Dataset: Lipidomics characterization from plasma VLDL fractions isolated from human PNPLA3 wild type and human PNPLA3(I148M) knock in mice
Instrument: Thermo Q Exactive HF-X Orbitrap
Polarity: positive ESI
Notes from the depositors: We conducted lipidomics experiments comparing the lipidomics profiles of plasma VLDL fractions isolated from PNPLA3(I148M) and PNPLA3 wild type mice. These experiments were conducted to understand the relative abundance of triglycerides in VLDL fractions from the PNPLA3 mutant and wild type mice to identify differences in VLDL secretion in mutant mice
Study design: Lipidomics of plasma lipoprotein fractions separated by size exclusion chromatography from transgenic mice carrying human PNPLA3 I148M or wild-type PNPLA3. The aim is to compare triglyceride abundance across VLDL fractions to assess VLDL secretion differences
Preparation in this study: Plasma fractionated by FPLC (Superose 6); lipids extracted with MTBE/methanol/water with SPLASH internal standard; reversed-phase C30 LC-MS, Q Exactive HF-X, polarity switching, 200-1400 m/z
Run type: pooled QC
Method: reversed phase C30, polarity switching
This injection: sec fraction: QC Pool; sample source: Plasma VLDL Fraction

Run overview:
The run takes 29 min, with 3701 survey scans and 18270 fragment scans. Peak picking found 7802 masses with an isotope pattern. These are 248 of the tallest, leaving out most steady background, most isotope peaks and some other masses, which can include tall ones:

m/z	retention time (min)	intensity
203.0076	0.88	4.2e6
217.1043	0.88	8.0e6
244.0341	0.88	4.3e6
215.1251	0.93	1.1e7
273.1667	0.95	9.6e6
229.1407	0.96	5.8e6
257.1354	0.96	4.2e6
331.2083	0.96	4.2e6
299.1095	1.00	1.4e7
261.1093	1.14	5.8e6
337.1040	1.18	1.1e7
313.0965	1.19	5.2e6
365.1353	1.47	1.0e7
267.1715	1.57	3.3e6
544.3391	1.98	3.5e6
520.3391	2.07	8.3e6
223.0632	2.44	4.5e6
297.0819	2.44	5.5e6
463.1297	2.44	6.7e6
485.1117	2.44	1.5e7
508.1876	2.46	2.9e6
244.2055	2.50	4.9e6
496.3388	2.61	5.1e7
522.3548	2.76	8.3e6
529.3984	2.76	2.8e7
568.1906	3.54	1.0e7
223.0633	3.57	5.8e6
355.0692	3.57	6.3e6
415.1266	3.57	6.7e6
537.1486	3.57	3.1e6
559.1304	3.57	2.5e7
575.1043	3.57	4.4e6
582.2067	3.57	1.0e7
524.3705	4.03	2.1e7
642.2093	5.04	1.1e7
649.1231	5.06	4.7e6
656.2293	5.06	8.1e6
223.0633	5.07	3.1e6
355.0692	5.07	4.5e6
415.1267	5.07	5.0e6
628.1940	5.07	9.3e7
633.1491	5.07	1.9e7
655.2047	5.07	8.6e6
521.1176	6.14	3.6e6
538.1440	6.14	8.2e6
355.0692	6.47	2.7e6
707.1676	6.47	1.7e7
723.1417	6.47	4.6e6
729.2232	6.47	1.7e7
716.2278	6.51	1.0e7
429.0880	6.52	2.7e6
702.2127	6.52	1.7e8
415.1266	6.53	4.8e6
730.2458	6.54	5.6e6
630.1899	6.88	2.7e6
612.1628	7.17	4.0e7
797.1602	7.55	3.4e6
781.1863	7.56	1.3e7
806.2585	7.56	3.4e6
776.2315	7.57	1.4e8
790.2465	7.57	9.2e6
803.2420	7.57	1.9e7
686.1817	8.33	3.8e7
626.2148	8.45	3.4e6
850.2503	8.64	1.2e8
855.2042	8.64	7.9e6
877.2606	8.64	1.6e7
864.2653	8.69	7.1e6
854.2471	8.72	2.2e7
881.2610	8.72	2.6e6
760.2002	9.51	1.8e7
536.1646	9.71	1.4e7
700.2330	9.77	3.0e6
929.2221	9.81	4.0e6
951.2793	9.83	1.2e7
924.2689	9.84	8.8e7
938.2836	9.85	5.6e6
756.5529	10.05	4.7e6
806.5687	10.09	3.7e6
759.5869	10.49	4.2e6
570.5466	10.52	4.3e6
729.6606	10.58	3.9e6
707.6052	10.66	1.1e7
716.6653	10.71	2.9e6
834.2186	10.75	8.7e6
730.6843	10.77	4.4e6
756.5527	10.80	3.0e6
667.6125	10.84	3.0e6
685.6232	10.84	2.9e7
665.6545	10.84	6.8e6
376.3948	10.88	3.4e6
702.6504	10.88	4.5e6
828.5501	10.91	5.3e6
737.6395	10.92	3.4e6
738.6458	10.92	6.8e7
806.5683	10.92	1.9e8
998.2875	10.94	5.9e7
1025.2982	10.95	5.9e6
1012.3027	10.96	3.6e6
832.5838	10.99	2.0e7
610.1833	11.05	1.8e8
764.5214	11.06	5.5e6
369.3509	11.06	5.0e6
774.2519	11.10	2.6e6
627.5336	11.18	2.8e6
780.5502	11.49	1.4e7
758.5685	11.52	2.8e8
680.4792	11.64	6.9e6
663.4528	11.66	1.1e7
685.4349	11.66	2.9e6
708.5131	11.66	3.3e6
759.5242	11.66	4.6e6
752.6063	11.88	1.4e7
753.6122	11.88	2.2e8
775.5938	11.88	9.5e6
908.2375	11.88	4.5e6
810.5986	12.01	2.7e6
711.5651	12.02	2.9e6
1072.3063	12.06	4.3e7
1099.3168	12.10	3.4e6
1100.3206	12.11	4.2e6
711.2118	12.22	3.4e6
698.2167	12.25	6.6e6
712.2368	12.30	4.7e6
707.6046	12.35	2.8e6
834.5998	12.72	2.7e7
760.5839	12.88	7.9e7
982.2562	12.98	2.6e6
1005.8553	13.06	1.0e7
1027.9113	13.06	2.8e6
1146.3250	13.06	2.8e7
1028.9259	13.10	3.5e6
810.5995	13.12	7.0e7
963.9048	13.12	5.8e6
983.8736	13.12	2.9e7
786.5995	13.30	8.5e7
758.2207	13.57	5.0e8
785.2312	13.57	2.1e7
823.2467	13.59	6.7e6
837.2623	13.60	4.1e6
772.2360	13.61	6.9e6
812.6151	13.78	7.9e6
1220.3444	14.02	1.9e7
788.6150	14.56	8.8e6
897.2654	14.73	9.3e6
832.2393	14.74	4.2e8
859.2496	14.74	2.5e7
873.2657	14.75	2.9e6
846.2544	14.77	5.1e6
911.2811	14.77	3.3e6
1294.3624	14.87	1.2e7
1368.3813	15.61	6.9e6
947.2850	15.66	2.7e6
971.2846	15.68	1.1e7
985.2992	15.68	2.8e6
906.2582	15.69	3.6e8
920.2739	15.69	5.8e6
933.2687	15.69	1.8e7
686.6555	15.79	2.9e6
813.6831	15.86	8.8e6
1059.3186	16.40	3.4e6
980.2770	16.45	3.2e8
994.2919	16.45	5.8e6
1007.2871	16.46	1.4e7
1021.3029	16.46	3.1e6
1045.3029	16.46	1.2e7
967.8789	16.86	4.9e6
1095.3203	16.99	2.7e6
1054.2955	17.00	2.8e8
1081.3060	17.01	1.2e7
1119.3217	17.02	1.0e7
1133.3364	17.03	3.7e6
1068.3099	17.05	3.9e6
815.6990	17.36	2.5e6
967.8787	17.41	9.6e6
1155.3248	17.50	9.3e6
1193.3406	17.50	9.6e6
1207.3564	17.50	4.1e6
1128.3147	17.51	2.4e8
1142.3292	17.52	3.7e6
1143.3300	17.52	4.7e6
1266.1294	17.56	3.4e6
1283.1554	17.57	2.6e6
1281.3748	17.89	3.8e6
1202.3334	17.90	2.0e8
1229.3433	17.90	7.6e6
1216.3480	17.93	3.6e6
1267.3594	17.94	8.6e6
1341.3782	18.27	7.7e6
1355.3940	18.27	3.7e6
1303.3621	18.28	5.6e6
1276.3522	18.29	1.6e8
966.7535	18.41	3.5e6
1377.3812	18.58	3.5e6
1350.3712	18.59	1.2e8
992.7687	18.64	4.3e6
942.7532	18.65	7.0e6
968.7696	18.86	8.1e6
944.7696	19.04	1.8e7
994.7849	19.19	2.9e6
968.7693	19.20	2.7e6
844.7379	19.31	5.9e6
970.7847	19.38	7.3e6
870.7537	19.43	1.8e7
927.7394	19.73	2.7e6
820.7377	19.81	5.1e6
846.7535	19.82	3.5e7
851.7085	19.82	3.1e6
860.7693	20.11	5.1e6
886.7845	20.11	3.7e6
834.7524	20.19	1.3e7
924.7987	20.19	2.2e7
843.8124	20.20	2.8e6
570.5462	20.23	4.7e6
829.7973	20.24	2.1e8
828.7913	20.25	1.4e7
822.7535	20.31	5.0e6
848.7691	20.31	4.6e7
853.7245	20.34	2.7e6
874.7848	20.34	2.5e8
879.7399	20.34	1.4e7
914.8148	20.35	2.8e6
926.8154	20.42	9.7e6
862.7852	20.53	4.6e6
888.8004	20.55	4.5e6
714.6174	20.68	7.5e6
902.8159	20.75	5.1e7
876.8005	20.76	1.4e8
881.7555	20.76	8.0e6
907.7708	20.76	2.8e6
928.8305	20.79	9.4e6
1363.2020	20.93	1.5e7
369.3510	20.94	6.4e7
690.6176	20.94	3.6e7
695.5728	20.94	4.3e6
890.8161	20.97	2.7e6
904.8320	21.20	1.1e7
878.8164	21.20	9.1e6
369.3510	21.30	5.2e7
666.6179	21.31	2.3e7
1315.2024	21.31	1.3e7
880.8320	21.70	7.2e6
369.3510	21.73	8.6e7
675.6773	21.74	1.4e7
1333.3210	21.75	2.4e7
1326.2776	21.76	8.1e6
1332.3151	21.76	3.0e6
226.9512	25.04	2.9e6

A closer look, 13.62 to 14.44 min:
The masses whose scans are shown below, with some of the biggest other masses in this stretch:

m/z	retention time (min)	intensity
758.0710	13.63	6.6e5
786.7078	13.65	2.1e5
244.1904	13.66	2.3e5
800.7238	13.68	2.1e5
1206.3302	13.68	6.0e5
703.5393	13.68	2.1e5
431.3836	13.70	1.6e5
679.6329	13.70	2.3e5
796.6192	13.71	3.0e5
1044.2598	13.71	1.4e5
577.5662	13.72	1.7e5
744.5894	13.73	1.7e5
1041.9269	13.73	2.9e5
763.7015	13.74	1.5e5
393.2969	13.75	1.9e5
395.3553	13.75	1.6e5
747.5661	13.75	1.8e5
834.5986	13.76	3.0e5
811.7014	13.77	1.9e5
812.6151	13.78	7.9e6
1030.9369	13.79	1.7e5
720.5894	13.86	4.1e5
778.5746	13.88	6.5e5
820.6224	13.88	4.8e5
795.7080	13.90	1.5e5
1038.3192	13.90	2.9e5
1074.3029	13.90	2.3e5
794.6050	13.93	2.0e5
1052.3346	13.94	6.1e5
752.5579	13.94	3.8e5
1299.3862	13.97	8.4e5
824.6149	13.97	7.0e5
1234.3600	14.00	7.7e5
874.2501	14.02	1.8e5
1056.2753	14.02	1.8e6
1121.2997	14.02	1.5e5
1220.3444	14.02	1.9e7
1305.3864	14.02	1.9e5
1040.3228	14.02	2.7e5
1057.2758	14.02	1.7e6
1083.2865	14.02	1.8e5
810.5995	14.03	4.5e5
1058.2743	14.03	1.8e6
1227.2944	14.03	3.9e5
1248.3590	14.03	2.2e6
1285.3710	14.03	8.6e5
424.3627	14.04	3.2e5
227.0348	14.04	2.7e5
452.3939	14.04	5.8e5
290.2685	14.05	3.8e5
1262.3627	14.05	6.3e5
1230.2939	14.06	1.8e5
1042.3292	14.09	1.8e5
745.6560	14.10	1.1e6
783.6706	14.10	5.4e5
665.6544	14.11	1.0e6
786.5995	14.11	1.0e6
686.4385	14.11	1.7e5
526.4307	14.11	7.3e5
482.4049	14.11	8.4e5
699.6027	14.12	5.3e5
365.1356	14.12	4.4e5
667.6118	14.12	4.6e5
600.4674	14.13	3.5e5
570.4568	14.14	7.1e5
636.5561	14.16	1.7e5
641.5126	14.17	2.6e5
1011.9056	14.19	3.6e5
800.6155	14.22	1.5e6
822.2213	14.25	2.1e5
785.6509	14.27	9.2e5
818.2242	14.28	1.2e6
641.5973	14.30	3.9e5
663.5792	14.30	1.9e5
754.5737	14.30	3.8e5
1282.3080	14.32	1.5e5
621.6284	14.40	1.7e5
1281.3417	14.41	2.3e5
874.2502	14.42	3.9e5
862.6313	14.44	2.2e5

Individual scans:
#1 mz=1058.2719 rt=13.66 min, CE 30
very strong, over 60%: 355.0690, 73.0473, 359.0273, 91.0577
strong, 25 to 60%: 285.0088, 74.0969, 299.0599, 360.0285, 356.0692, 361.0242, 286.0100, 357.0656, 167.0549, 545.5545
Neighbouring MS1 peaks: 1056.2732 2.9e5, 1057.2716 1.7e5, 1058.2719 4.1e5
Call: Reads as siloxane background ion. Estimated probability 0.95.

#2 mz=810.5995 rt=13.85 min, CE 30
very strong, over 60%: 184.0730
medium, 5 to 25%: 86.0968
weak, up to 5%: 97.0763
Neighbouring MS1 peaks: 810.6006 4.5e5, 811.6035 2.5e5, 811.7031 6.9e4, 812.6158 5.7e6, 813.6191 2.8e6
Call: Level 3: PC 38:4 | C46H84NO8P | [M+H]+.
Assigned peaks:
184.0730 C5H15NO4P+
86.0968 C5H12N+

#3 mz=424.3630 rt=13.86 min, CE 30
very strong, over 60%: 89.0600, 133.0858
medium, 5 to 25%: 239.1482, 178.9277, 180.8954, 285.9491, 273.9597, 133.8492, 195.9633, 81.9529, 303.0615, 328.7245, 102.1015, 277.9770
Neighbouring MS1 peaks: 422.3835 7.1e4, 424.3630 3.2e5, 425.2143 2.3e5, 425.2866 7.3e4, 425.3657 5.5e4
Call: [M+NH4]+ of C22H46O6; a weak lead is Laureth-5, CCCCCCCCCCCCOCCOCCOCCOCCOCCO or something close to it. Estimated probability 0.57.
Assigned peaks:
239.1482 C10H23O6+ (C12H27N lost)

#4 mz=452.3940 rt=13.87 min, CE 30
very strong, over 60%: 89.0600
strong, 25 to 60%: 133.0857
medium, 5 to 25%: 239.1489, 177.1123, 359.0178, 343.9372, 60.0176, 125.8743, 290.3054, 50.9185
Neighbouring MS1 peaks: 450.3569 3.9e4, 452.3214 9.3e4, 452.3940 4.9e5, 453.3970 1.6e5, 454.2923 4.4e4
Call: [M+NH4]+ of C24H50O6; a weak lead is CCCCCCCCCCCCCCOCCOCCOCCOCCOCCO or something close to it. Estimated probability 0.52. Likely class: Organooxygen compounds.
Assigned peaks:
239.1489 C10H23O6+
Ranked candidates for C24H50O6 [M+NH4]+:
CCCCCCCCCCCCCCOCCOCCOCCOCCOCCO: 0.42
something else: 0.58

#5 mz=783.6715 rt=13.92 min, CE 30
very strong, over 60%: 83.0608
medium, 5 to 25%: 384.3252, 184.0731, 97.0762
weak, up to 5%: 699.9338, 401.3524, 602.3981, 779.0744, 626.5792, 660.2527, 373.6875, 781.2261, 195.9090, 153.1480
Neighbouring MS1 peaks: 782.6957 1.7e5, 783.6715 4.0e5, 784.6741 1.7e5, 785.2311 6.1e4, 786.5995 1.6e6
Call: Fragments with one fitting formula: 97.0762 C5H9N2+, 83.0608 C4H7N2+.

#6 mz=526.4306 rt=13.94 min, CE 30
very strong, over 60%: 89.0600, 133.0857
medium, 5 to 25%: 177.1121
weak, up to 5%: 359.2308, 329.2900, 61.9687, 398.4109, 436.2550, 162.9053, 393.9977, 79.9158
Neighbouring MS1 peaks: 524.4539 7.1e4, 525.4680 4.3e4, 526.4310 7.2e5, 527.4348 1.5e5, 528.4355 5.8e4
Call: C27H60NO8+; most likely C27H56O8 as [M+NH4]+. No structure assigned. Estimated probability 0.94. Likely class: Organooxygen compounds.
Ranked candidates for C27H56O8 [M+NH4]+:
CCCCCCCCCCCCCOCCOCCOCCOCCOCCOCCOCCO: 0.19
CCCCCCCCCCCC(C)OCCOCCOCCOCCOCCOCCOCCO (in silico): 0.10
something else: 0.71

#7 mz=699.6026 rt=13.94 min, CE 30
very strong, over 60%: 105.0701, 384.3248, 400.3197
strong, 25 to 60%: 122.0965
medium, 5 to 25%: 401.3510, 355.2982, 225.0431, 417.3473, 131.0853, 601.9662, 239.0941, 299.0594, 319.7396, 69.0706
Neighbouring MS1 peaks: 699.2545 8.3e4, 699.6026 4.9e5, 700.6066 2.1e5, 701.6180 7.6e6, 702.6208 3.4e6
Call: Fragments with one fitting formula: 131.0853 C10H11+, 122.0965 C8H12N+, 105.0701 C8H9+.

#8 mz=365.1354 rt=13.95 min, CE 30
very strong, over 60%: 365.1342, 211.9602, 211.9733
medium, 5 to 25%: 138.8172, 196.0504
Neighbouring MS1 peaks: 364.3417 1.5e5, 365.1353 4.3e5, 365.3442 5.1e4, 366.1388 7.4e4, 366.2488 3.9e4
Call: Best ion formula, uncertain: C20H22NaO5+. Another ion of the same compound would help confirm this.

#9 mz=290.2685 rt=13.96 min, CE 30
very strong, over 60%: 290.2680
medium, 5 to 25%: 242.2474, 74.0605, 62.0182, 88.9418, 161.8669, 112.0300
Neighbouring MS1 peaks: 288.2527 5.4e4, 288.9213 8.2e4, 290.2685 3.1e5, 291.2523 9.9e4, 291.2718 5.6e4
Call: The ion is C16H36NO3+. Estimated probability 0.96.
Assigned peaks:
290.2680 precursor
242.2474 C15H32NO+ (CH4O2 lost)
74.0605 C3H8NO+

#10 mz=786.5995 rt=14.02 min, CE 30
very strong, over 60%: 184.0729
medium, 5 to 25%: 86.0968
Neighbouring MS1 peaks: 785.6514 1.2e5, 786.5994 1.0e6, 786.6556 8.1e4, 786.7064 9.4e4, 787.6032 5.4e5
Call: The ion is C44H85NO8P+. Estimated probability 1.00. Likely class: Glycerophospholipids.
Assigned peaks:
184.0729 C5H15NO4P+
86.0968 C5H12N+

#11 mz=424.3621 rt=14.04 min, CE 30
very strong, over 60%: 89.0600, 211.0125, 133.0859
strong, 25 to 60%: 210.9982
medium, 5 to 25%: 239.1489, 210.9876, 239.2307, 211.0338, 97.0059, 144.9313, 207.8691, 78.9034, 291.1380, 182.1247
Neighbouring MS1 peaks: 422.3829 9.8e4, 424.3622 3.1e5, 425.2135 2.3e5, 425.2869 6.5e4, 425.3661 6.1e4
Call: Best ion formula, uncertain: C22H50NO6+. This scan alone may not settle the call.

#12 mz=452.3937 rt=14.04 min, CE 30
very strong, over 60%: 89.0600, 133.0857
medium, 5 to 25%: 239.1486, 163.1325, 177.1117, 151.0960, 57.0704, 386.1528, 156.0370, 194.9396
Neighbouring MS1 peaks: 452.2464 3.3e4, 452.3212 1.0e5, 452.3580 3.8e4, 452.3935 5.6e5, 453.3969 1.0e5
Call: [M+NH4]+ of C24H50O6; a weak lead is CCCCCCCCCCCCCCOCCOCCOCCOCCOCCO or something close to it. Estimated probability 0.52. Likely class: Organooxygen compounds.
Assigned peaks:
239.1486 C10H23O6+
163.1325 C8H19O3+
151.0960 C6H15O4+
57.0704 C4H9+
Ranked candidates for C24H50O6 [M+NH4]+:
CCCCCCCCCCCCCCOCCOCCOCCOCCOCCO: 0.42
something else: 0.58

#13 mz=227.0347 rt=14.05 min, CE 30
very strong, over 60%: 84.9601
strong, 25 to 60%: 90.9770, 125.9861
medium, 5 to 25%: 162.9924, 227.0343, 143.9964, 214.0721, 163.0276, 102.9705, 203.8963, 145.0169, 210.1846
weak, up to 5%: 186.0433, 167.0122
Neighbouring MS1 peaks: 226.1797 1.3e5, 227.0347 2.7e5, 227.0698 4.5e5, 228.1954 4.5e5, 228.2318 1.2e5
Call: Reads as inorganic or metal-containing ion. Estimated probability 0.80. The spectrum may be mixed.

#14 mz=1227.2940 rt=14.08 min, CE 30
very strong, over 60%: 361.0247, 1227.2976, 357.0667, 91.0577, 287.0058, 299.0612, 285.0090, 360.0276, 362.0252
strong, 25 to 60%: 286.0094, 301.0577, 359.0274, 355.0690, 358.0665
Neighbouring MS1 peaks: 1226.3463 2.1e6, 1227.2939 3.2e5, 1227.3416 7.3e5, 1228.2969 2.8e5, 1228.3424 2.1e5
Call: Unassigned. The spectrum may be mixed.

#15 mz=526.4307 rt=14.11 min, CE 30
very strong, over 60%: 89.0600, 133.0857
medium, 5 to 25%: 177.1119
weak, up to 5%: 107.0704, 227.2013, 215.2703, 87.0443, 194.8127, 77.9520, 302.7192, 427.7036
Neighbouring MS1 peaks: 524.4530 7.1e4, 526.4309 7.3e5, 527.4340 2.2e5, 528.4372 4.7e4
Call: C27H60NO8+; most likely C27H56O8 as [M+NH4]+. No structure assigned. Estimated probability 0.95. Likely class: Organooxygen compounds.
Assigned peaks:
227.2013 C14H27O2+
107.0704 C4H11O3+
87.0443 C4H7O2+
Ranked candidates for C27H56O8 [M+NH4]+:
CCCCCCCCCCCCCOCCOCCOCCOCCOCCOCCOCCO: 0.19
CCCCCCCCCCCC(C)OCCOCCOCCOCCOCCOCCOCCO (in silico): 0.10
something else: 0.71

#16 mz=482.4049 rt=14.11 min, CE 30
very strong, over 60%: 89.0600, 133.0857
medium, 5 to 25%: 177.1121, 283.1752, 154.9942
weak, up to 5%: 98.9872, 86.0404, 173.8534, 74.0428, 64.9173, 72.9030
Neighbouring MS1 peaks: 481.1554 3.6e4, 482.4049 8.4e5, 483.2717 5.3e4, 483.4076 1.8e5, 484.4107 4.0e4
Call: C25H56NO7+; most likely C25H52O7 as [M+NH4]+. No structure assigned. Estimated probability 0.91. Likely class: Organooxygen compounds.
Assigned peaks:
283.1752 C12H27O7+ (C13H29N lost)
Ranked candidates for C25H52O7 [M+NH4]+:
CCCCCCCCCCCCCOCCOCCOCCOCCOCCOCCO: 0.28
CCCCCCCCCCCC(C)OCCOCCOCCOCCOCCOCCO (in silico): 0.06
something else: 0.66

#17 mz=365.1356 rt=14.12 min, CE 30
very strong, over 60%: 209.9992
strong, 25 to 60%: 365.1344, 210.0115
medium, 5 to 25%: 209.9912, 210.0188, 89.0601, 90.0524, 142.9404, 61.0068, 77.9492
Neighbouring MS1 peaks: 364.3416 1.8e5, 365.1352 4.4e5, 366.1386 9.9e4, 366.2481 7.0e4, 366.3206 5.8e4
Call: Best ion formula, uncertain: C20H22NaO5+. Another ion of the same compound would help confirm this. Some main peaks are unassigned, so the spectrum may be mixed.

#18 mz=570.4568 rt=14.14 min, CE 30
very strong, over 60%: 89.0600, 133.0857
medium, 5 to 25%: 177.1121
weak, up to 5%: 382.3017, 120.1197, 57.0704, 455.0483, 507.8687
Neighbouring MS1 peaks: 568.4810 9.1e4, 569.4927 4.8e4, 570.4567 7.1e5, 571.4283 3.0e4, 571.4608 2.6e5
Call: C29H64NO9+; most likely C29H60O9 as [M+NH4]+. No structure assigned. Estimated probability 0.94. Likely class: Organooxygen compounds.
Assigned peaks:
177.1121 C8H17O4+
133.0857 C6H13O3+
89.0600 C4H9O2+
Ranked candidates for C29H60O9 [M+NH4]+:
CCCCCCCCCCCC(C)OCCOCCOCCOCCOCCOCCOCCOCCO: 0.26
CCCCCCCCCCCCCOCCOCCOCCOCCOCCOCCOCCOCCO: 0.14
CCCCCCCCCCC(CC)OCCOCCOCCOCCOCCOCCOCCOCCO (in silico): 0.04
CCCCCCC(CCCCCC)OCCOCCOCCOCCOCCOCCOCCOCCO (in silico): 0.03
something else: 0.53

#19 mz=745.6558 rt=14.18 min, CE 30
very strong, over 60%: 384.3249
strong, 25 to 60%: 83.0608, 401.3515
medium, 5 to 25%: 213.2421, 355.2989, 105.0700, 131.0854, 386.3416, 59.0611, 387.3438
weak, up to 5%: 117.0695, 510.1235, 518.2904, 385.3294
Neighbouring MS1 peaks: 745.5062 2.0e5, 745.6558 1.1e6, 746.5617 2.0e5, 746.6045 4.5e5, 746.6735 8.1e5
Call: Fragments with one fitting formula: 131.0854 C10H11+, 105.0700 C8H9+, 83.0608 C4H7N2+.

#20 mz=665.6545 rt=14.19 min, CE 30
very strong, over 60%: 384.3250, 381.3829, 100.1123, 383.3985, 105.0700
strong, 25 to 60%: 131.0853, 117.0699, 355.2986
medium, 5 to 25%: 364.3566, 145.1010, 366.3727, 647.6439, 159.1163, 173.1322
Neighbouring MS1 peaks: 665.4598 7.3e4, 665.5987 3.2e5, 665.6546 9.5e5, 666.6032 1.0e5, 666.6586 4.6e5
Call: C42H85N2O3+; most likely C42H84N2O3 as [M+H]+. No structure assigned. Estimated probability 0.78.
Assigned peaks:
647.6439 C42H83N2O2+ (H2O lost)
366.3727 C24H48NO+
364.3566 C24H46NO+
173.1322 C13H17+
159.1163 C12H15+
145.1010 C11H13+
131.0853 C10H11+
117.0699 C9H9+
105.0700 C8H9+
100.1123 C6H14N+
Ranked candidates for C42H84N2O3 [M+H]+:
CCCCCCCCCCCCCCCCCC(=O)NCCCCCCNC(=O)CCCCCCCCCCC(O)CCCCCC (in silico): 0.11
something else: 0.89

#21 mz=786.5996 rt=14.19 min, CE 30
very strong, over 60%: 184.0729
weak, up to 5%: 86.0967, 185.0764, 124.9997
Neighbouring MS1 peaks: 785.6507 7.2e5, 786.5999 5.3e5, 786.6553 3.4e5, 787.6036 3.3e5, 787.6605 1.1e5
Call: Fragments are those of a phosphatidylcholine. Mass fits PC 36:2, C44H84NO8P, as [M+H]+.
Assigned peaks:
184.0729 C5H15NO4P+
86.0967 C5H12N+

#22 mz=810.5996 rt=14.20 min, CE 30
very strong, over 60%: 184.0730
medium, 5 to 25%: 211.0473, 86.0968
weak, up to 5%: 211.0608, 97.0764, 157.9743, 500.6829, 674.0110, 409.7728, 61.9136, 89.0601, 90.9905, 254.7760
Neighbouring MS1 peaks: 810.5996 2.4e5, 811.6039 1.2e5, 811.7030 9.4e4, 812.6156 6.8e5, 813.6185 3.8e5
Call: C46H85NO8P+; most likely C46H84NO8P as [M+H]+. No structure assigned. Estimated probability 1.00. Likely class: Glycerophospholipids.
Assigned peaks:
211.0473 C9H9NO5+•
184.0730 C5H15NO4P+
86.0968 C5H12N+

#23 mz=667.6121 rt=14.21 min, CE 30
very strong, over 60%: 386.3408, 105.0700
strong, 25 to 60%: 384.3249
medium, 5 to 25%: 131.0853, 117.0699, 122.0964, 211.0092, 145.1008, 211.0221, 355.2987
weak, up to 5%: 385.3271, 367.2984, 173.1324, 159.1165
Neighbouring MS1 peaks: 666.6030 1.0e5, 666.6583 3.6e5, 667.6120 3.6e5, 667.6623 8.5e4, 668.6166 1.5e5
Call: Fragments with one fitting formula: 131.0853 C10H11+, 122.0964 C8H12N+, 117.0699 C9H9+, 105.0700 C8H9+.

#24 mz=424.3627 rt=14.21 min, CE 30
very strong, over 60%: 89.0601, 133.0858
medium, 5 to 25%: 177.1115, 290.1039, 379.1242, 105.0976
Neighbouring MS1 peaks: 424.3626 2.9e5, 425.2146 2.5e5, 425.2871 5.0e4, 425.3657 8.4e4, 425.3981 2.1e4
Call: [M+NH4]+ of C22H46O6; probably Laureth-5, CCCCCCCCCCCCOCCOCCOCCOCCOCCO or a near isomer. Estimated probability 0.86. Likely class: Organooxygen compounds.
Ranked candidates for C22H46O6 [M+NH4]+:
Laureth-5, CCCCCCCCCCCCOCCOCCOCCOCCOCCO: 0.33
CCCCCCCCCCC(C)OCCOCCOCCOCCOCCO: 0.06
something else: 0.61

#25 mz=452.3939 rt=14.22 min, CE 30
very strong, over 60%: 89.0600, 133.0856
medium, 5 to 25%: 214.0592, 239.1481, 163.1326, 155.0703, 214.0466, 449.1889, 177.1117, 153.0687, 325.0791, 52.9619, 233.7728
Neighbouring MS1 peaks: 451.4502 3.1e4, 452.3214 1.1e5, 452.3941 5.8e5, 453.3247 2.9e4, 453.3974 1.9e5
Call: C24H54NO6+; most likely C24H50O6 as [M+NH4]+. No structure assigned. Estimated probability 0.93. Likely class: Organooxygen compounds.
Assigned peaks:
163.1326 C8H19O3+
155.0703 C8H11O3+

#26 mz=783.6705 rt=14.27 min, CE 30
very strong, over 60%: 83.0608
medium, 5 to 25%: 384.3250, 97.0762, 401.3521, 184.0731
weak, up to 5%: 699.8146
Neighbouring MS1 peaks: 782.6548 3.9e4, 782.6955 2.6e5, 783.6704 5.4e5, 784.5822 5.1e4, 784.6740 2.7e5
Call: Fragments with one fitting formula: 97.0762 C5H9N2+, 83.0608 C4H7N2+.

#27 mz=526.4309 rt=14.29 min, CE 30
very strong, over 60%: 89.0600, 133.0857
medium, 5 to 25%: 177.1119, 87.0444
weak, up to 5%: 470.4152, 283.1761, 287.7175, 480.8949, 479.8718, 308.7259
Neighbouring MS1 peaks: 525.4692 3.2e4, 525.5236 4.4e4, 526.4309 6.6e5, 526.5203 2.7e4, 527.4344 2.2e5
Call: C27H60NO8+; most likely C27H56O8 as [M+NH4]+. No structure assigned. Estimated probability 0.95. Likely class: Organooxygen compounds.
Assigned peaks:
283.1761 C12H27O7+
87.0444 C4H7O2+
Ranked candidates for C27H56O8 [M+NH4]+:
CCCCCCCCCCCCCOCCOCCOCCOCCOCCOCCOCCO: 0.19
CCCCCCCCCCCC(C)OCCOCCOCCOCCOCCOCCOCCO (in silico): 0.10
something else: 0.71

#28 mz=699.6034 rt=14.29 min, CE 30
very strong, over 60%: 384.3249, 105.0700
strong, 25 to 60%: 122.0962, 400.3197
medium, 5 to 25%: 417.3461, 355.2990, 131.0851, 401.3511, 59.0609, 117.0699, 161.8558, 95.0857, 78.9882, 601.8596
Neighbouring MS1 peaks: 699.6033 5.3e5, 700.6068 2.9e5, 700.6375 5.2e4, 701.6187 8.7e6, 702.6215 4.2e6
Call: Best ion formula, uncertain: C44H79N2O4+. Estimated probability 0.64.
Assigned peaks:
355.2990 C25H39O+
131.0851 C10H11+
122.0962 C8H12N+
117.0699 C9H9+
105.0700 C8H9+
95.0857 C7H11+
59.0609 C2H7N2+
Ranked candidates for C44H78N2O4 [M+H]+:
CCCCCCC(O)CC=CCCCCCCCC(=O)NCc1cccc(CNC(=O)CCCCCCCCCCC(O)CCCCCC)c1 (in silico): 0.15
something else: 0.85

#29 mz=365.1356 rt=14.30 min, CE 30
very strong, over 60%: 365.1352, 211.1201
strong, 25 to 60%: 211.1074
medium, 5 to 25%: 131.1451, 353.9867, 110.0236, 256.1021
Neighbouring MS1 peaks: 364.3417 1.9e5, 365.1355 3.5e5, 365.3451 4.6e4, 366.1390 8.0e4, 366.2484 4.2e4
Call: Best ion formula, uncertain: C20H22NaO5+. Another ion of the same compound would help confirm this. Some main peaks are unassigned, so the spectrum may be mixed.

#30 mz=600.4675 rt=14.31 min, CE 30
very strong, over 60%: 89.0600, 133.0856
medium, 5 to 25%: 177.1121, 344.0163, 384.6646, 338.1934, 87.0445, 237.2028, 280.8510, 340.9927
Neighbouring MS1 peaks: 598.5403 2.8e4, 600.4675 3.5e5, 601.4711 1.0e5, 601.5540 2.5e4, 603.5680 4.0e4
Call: Polidocanol, CCCCCCCCCCCCOCCOCCOCCOCCOCCOCCOCCOCCOCCO or a close isomer (C30H62O10, [M+NH4]+). Estimated probability 0.96. Likely class: Organooxygen compounds.
Assigned peaks:
177.1121 C8H17O4+
133.0856 C6H13O3+
89.0600 C4H9O2+
87.0445 C4H7O2+
Ranked candidates for C30H62O10 [M+NH4]+:
Polidocanol, CCCCCCCCCCCCOCCOCCOCCOCCOCCOCCOCCOCCOCCO: 0.43
something else: 0.57

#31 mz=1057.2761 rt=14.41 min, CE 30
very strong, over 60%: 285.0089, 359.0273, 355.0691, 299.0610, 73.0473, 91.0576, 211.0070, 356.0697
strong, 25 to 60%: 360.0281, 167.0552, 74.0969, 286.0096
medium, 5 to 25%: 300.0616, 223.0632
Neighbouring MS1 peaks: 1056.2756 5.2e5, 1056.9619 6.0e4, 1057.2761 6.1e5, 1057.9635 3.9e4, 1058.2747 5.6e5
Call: Reads as siloxane background ion. Estimated probability 0.95.

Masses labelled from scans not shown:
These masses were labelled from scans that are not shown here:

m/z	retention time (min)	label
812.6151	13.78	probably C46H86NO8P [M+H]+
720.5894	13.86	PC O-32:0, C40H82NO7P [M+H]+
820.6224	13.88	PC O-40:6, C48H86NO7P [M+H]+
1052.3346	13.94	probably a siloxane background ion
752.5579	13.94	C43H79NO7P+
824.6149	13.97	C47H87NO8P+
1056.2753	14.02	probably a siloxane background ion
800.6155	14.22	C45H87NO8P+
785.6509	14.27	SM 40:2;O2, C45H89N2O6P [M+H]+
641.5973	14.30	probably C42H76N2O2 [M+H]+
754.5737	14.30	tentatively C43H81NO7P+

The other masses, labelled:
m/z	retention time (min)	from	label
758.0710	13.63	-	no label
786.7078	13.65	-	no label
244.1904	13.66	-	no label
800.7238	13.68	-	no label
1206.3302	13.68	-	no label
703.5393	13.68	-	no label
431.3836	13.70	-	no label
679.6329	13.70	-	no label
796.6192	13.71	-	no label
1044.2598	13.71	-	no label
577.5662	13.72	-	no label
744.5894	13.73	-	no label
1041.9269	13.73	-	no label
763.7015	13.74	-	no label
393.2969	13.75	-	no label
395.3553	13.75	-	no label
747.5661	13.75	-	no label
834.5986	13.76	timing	probably [M+Na]+ of the molecule that gives 812.6151 (C46H86NO8P)
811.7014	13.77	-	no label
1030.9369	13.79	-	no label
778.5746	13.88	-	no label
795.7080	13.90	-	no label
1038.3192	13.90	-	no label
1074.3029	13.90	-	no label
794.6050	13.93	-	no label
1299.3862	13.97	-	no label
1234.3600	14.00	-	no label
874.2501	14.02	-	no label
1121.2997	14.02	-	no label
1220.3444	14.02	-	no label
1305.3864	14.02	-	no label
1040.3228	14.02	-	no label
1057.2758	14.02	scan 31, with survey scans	probably an isotope peak of 1056.2753
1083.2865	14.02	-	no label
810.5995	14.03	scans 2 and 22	PC 38:4, C46H84NO8P [M+H]+
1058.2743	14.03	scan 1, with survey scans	probably an isotope peak of 1056.2753
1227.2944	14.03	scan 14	no label
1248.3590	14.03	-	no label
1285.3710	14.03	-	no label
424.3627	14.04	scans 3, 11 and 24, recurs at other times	likely Laureth-5 or an isomer, C22H46O6 [M+NH4]+, usually a lab contaminant (perhaps background, or a peak's tail)
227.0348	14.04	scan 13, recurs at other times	probably an inorganic or metal-containing ion (perhaps background, or a peak's tail)
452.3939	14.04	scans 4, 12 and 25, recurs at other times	tentatively CCCCCCCCCCCCCCOCCOCCOCCOCCOCCO or an isomer, C24H50O6 [M+NH4]+, usually a lab contaminant (perhaps background, or a peak's tail)
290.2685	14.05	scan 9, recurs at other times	C16H36NO3+ (perhaps background, or a peak's tail)
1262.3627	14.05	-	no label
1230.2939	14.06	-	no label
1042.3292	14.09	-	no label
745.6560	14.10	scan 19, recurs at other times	no label (perhaps background, or a peak's tail)
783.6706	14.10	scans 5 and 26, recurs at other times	no label (perhaps background, or a peak's tail)
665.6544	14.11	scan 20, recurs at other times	probably C42H84N2O3 [M+H]+ (perhaps background, or a peak's tail)
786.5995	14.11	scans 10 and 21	PC 36:2, C44H84NO8P [M+H]+
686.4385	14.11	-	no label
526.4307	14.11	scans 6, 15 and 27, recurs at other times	probably C27H56O8 [M+NH4]+ (perhaps background, or a peak's tail)
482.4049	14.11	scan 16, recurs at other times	probably C25H52O7 [M+NH4]+ (perhaps background, or a peak's tail)
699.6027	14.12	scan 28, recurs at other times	tentatively C44H79N2O4+ (perhaps background, or a peak's tail)
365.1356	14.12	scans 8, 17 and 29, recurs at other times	tentatively C20H22NaO5+ (perhaps background, or a peak's tail)
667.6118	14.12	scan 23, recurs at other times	no label (perhaps background, or a peak's tail)
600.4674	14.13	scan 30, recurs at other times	Polidocanol or an isomer, C30H62O10 [M+NH4]+, usually a lab contaminant (perhaps background, or a peak's tail)
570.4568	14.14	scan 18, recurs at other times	probably C29H60O9 [M+NH4]+ (perhaps background, or a peak's tail)
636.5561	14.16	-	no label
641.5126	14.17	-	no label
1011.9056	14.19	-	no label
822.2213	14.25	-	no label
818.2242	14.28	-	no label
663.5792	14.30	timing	probably [M+Na]+ of the molecule that gives 641.5973 (C42H76N2O2)
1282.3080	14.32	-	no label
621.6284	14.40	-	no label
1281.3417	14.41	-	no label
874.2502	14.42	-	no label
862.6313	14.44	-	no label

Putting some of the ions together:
- At 13.78 min, 2 masses probably come from one molecule, C46H86NO8P: 812.6151 [M+H]+ and 834.5986 [M+Na]+.
- At 14.30 min, 2 masses probably come from one molecule, C42H76N2O2: 641.5973 [M+H]+ and 663.5792 [M+Na]+.